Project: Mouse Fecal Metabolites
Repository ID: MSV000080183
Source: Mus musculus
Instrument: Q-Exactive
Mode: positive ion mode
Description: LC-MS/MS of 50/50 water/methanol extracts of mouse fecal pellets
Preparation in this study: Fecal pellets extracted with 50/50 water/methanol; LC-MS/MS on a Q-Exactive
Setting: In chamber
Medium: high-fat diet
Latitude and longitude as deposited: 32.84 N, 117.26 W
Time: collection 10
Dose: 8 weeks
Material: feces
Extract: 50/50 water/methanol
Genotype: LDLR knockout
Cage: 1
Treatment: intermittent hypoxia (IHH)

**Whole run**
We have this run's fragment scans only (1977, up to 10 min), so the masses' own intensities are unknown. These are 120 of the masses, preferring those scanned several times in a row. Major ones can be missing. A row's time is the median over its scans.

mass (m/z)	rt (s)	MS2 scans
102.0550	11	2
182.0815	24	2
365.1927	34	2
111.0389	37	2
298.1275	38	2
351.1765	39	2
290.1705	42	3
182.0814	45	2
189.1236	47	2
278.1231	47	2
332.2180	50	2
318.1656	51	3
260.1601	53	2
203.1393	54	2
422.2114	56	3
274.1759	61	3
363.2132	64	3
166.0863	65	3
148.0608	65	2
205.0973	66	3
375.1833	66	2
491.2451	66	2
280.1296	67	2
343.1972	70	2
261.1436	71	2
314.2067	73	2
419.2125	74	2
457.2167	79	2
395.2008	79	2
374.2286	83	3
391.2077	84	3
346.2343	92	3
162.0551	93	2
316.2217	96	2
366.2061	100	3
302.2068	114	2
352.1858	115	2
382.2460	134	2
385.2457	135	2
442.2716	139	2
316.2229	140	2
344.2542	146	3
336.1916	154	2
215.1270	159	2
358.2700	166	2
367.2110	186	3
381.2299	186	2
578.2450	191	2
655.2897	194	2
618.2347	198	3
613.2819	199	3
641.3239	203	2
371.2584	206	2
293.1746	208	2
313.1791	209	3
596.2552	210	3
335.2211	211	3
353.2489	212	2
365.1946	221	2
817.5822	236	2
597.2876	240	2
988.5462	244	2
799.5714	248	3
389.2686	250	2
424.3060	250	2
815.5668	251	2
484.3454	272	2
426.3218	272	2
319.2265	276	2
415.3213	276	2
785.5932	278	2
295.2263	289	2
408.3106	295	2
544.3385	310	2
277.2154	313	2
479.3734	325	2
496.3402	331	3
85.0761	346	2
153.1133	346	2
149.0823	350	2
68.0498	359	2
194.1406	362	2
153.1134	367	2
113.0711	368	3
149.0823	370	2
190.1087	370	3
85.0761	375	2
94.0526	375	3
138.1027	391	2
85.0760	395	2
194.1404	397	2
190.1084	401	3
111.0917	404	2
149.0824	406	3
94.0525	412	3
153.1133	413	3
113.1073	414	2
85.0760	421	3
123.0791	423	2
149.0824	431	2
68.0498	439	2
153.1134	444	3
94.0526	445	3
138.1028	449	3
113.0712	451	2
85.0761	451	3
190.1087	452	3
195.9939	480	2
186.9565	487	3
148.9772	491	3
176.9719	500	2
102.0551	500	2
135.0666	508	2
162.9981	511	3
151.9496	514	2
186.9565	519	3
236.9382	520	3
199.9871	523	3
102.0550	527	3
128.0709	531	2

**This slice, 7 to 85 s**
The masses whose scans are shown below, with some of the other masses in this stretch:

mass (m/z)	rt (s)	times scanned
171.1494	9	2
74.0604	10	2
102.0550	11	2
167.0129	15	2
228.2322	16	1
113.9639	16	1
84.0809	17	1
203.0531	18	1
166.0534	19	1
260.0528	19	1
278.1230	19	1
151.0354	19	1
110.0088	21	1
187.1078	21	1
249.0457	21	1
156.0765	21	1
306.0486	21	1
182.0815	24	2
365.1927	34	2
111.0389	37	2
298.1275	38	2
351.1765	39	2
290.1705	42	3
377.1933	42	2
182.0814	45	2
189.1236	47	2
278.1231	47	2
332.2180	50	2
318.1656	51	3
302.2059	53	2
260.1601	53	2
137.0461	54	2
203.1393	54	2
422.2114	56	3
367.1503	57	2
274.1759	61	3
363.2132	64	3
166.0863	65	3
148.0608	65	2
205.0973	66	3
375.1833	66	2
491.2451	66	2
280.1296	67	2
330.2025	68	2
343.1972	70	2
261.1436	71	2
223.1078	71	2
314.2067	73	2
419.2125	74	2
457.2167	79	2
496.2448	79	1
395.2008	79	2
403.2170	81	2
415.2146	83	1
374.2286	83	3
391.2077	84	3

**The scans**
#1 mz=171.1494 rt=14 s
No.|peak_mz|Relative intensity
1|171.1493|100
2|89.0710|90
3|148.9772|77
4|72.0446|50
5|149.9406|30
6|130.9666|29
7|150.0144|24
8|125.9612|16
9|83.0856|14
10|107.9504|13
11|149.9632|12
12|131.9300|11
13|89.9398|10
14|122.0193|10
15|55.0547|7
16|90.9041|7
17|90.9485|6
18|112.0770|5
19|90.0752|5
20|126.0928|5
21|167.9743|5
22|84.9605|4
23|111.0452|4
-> Ion formula probably C9H19N2O+. A better scan would help confirm this.

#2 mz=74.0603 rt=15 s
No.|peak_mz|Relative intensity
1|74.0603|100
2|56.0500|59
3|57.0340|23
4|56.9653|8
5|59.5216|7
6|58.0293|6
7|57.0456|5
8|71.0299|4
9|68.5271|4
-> Likely formula C3H7NO ([M+H]+, ion C3H8NO+). Estimated probability 0.99.
Peaks: 56.0500 C3H6N+; 57.0340 C3H5O+; 58.0293 C2H4NO+; 74.0603 precursor
Chance of each structure for C3H7NO [M+H]+: Aminoacetone, CC(=O)CN: 0.27; Propanamide, CCC(N)=O: 0.04; 3-Aminopropanal, NCCC=O: 0.03; none of these: 0.66

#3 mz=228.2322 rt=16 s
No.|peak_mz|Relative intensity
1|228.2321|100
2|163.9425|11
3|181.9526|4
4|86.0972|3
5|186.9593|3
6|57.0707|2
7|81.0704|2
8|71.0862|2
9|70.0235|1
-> Ion formula probably C14H30NO+.

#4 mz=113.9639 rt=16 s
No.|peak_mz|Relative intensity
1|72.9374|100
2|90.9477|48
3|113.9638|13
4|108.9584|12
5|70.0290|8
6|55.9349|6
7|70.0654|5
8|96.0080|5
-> Probably not a sample metabolite as such: iron adduct ion, FeC2H4NO+. Estimated probability 0.97.

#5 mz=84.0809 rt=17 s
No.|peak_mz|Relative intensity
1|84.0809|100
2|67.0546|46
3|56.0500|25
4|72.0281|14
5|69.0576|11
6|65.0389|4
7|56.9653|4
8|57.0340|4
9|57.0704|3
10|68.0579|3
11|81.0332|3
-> Likely formula C5H9N ([M+H]+, ion C5H10N+). Estimated probability 0.83.
Peaks: 56.0500 C3H6N+; 57.0704 C4H9+; 67.0546 C5H7+; 84.0809 precursor

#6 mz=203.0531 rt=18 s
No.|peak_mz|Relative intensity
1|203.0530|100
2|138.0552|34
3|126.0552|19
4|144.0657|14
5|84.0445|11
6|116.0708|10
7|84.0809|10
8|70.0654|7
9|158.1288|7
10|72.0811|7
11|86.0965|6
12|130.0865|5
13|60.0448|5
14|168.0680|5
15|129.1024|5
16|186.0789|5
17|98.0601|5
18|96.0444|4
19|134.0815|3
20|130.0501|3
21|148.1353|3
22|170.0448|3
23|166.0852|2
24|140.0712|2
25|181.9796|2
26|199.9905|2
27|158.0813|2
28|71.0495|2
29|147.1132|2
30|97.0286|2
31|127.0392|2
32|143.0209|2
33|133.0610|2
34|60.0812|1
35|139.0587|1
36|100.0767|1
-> Fragments with one fitting formula: 138.0552 C7H8NO2+, 130.0501 C5H8NO3+, 126.0552 C6H8NO2+, 84.0445 C4H6NO+, 71.0495 C4H7O+, 60.0448 C2H6NO+. Formula: undetermined. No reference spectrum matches.

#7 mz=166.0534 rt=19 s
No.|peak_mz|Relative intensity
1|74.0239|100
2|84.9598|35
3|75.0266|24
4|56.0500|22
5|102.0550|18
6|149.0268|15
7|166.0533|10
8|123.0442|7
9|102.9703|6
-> Likely Methionine sulfoxide, C[S+]([O-])CCC(N)C(=O)O (C5H11NO3S, [M+H]+). Estimated probability 0.81.
Peaks: 56.0500 C3H6N+; 74.0239 C2H4NO2+; 102.0550 C4H8NO2+ (*CCC(N)C(=O)O); 149.0268 C5H9O3S+; 166.0533 precursor
Chance of each structure for C5H11NO3S [M+H]+: Methionine sulfoxide, C[S+]([O-])CCC(N)C(=O)O: 0.81; none of these: 0.19

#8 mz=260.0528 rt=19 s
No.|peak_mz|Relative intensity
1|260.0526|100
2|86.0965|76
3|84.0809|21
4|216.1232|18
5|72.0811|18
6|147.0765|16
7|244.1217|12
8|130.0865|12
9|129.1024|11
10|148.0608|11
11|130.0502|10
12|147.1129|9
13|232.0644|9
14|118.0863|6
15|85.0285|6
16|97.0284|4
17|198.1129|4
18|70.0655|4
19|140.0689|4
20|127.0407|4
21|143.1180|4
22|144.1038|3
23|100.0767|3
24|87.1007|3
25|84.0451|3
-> Likely formula C8H15NO6 ([M+K]+, ion C8H15KNO6+). Another ion of the same compound would help confirm this. Estimated probability 0.75.
Peaks: 70.0655 C4H8N+; 72.0811 C4H10N+; 84.0451 C4H6NO+; 84.0809 C5H10N+; 85.0285 C4H5O2+; 86.0965 C5H12N+; 97.0284 C5H5O2+; 100.0767 C5H10NO+; 118.0863 C5H12NO2+; 130.0502 C5H8NO3+; 130.0865 C6H12NO2+; 148.0608 C5H10NO4+; 260.0526 precursor

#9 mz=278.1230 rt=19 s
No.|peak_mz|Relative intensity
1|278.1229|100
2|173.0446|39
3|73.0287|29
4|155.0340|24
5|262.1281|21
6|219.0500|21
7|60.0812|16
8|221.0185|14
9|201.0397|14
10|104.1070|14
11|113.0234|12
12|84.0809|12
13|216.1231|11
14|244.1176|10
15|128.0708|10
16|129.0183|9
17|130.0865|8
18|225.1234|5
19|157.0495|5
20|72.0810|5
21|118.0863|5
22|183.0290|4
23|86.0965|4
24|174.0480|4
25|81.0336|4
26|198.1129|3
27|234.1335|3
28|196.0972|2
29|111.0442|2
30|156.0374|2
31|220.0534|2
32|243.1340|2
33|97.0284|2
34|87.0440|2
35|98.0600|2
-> Ion formula probably C11H20NO7+. Estimated probability 0.88.
Peaks: 60.0812 C3H10N+; 72.0810 C4H10N+; 73.0287 C3H5O2+; 81.0336 C5H5O+; 84.0809 C5H10N+; 86.0965 C5H12N+; 87.0440 C4H7O2+; 97.0284 C5H5O2+; 98.0600 C5H8NO+; 104.1070 C5H14NO+; 111.0442 C6H7O2+; 113.0234 C5H5O3+; 118.0863 C5H12NO2+; 128.0708 C6H10NO2+; 129.0183 C5H5O4+; 130.0865 C6H12NO2+; 157.0495 C7H9O4+; 173.0446 C7H9O5+; 183.0290 C8H7O5+; 196.0972 C10H14NO3+; 198.1129 C10H16NO3+; 201.0397 C8H9O6+; 216.1231 C10H18NO4+; 219.0500 C8H11O7+; 234.1335 C10H20NO5+; 278.1229 precursor

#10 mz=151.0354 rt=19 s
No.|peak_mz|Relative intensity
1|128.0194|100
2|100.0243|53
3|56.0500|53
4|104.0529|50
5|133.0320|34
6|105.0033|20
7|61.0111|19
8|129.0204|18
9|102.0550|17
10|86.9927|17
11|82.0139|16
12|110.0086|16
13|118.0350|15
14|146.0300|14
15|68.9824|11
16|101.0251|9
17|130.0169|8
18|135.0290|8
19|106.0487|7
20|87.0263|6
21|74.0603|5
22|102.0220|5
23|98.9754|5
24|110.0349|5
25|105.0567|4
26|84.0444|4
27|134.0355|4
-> Probably not a sample metabolite as such: magnesium adduct ion, MgC5H7N2O2+. A better scan would help confirm this. Estimated probability 0.77.

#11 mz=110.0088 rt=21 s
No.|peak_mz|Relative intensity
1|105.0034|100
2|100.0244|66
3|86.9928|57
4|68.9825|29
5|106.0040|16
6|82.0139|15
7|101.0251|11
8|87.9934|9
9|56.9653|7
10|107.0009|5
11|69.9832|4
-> Probably not a sample metabolite as such: magnesium adduct ion, MgC3H4NO2+. Estimated probability 0.96.

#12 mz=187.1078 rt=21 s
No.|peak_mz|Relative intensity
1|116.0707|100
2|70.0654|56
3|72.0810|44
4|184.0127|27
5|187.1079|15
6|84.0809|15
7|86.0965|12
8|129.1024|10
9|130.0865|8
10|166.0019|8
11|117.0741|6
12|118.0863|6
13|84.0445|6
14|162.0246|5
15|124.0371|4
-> Likely Alanyl-proline, CC(N)C(=O)N1CCCC1C(=O)O or a close isomer (C8H14N2O3, [M+H]+). Estimated probability 0.73.
Peaks: 70.0654 C4H8N+; 72.0810 C4H10N+; 84.0445 C4H6NO+; 84.0809 C5H10N+; 86.0965 C5H12N+; 116.0707 C5H10NO2+; 118.0863 C5H12NO2+; 129.1024 C6H13N2O+; 130.0865 C6H12NO2+; 187.1079 precursor

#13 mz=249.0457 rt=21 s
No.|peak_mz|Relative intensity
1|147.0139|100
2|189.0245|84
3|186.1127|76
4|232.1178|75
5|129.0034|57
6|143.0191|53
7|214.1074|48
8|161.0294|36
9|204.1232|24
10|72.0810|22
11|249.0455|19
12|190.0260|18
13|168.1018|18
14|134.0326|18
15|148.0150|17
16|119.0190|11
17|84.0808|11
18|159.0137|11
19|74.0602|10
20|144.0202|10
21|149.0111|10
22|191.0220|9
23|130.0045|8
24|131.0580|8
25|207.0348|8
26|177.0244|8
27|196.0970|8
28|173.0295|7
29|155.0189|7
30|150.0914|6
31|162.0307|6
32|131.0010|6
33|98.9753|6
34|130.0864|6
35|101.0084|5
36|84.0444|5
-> Neutral losses: C2H4O2 to 189.0245. Formula: undetermined. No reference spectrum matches.

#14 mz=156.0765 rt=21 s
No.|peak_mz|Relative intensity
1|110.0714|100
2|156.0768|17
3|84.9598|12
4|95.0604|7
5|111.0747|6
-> Likely histidine, NC(Cc1c[nH]cn1)C(=O)O (C6H9N3O2, [M+H]+). Estimated probability 0.87. Likely class: Carboxylic acids and derivatives.
Peaks: 95.0604 C5H7N2+; 110.0714 C5H8N3+ histidine immonium; 156.0768 precursor
Chance of each structure for C6H9N3O2 [M+H]+: histidine, NC(Cc1c[nH]cn1)C(=O)O: 0.87; none of these: 0.13

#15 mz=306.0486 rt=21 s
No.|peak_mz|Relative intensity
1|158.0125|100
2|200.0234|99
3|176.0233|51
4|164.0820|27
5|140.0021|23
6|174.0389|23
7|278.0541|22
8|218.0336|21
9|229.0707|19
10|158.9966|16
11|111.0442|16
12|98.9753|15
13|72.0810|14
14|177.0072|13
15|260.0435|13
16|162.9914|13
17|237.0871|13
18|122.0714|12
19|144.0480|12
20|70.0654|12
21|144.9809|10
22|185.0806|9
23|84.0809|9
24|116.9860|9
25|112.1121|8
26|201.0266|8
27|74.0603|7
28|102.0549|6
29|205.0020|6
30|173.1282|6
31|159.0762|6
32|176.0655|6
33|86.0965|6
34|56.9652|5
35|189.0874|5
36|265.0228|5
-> Likely metal adduct ion. Estimated probability 0.52.

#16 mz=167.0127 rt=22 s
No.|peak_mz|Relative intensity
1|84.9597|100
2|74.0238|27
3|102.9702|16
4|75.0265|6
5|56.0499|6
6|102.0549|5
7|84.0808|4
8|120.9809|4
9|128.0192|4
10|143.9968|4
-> Probably not a sample metabolite as such: calcium adduct ion, CaC5H7N2O2+. A better scan would help confirm this. Estimated probability 0.87.

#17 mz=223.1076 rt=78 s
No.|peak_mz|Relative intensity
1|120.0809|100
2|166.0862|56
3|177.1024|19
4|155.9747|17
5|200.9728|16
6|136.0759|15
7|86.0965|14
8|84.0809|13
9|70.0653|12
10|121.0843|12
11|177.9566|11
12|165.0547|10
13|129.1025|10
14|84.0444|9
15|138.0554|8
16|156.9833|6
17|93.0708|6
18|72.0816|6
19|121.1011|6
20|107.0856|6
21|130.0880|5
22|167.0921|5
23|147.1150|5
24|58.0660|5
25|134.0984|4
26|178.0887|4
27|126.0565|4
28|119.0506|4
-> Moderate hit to Glycyl-L-phenylalanine, NCC(=O)NC(Cc1ccccc1)C(=O)O; C11H14N2O3 as [M+H]+. The formula is firmer than the structure. Belongs to Organic acids and derivatives > Carboxylic acids and derivatives.
Peaks: 58.0660 C3H8N+; 70.0653 C4H8N+; 72.0816 C4H10N+; 84.0809 C5H10N+; 86.0965 C5H12N+; 93.0708 C7H9+; 120.0809 C8H10N+; 165.0547 C9H9O3+; 166.0862 C9H12NO2+; 177.1024 C10H13N2O+

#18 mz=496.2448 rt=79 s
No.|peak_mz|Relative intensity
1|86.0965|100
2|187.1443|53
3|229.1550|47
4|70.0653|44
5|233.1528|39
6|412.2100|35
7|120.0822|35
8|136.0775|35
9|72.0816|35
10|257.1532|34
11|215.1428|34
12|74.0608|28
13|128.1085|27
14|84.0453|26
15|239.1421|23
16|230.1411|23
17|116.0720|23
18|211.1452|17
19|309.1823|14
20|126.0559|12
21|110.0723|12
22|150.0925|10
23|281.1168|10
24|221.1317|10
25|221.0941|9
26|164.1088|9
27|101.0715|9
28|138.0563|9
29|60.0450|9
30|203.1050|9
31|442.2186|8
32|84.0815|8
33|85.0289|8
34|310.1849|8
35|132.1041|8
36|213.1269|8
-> Fragments with one fitting formula: 126.0559 C6H8NO2+, 101.0715 C4H9N2O+, 86.0965 C5H12N+, 85.0289 C4H5O2+, 84.0815 C5H10N+, 84.0453 C4H6NO+, 74.0608 C3H8NO+, 72.0816 C4H10N+, 70.0653 C4H8N+, 60.0450 C2H6NO+. Formula: undetermined. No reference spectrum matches.

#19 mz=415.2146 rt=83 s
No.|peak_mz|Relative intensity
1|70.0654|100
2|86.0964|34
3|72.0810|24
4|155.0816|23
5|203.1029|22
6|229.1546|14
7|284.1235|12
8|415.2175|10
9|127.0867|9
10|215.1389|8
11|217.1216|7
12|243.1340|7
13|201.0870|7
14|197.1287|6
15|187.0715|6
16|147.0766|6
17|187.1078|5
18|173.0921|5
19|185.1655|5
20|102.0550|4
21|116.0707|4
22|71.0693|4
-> Fragments with one fitting formula: 173.0921 C7H13N2O3+, 147.0766 C5H11N2O3+, 86.0964 C5H12N+, 72.0810 C4H10N+, 70.0654 C4H8N+. Formula: undetermined. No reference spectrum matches.

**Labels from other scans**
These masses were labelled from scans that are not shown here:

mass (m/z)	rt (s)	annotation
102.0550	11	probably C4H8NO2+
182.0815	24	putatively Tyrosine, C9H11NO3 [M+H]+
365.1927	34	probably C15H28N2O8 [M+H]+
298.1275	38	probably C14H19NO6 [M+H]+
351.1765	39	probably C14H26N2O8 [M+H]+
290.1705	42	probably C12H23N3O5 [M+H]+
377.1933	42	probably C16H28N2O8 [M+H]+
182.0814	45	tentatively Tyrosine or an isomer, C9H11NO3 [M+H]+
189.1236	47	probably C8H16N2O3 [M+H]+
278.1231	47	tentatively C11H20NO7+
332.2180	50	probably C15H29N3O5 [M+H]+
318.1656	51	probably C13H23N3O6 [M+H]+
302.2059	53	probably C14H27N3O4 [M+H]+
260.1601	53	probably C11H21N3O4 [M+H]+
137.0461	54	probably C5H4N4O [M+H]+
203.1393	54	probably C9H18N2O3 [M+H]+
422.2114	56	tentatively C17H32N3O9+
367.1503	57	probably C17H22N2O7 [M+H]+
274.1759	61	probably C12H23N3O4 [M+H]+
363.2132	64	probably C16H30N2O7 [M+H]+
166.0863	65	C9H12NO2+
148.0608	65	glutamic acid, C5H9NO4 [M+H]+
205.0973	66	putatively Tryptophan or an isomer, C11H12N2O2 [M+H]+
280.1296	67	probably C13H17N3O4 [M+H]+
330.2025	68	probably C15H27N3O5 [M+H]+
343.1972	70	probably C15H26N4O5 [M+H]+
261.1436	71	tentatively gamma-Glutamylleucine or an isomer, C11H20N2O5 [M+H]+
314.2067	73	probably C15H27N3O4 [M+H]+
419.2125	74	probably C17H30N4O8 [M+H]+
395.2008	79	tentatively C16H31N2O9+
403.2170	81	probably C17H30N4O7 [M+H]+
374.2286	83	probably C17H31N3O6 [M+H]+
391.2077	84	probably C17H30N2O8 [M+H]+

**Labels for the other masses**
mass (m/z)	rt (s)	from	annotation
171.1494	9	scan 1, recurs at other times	tentatively C9H19N2O+ (perhaps background, or a peak's tail)
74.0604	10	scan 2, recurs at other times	probably C3H7NO [M+H]+ (perhaps background, or a peak's tail)
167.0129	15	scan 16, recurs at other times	probably a calcium adduct ion (perhaps background, or a peak's tail)
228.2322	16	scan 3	tentatively C14H30NO+
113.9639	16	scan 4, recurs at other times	probably an iron adduct ion (perhaps background, or a peak's tail)
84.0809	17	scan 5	probably C5H9N [M+H]+
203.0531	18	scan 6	unknown
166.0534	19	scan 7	likely Methionine sulfoxide, C5H11NO3S [M+H]+
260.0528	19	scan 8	probably C8H15NO6 [M+K]+
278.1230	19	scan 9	tentatively C11H20NO7+
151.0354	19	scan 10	probably a magnesium adduct ion
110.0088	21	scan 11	probably a magnesium adduct ion
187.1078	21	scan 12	likely Alanyl-proline or an isomer, C8H14N2O3 [M+H]+
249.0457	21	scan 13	unknown
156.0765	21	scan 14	likely histidine, C6H9N3O2 [M+H]+
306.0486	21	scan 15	probably a metal adduct ion
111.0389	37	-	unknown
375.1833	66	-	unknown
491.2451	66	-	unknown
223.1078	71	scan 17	tentatively Glycyl-L-phenylalanine or an isomer, C11H14N2O3 [M+H]+
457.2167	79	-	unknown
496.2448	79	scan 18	unknown
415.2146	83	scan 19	unknown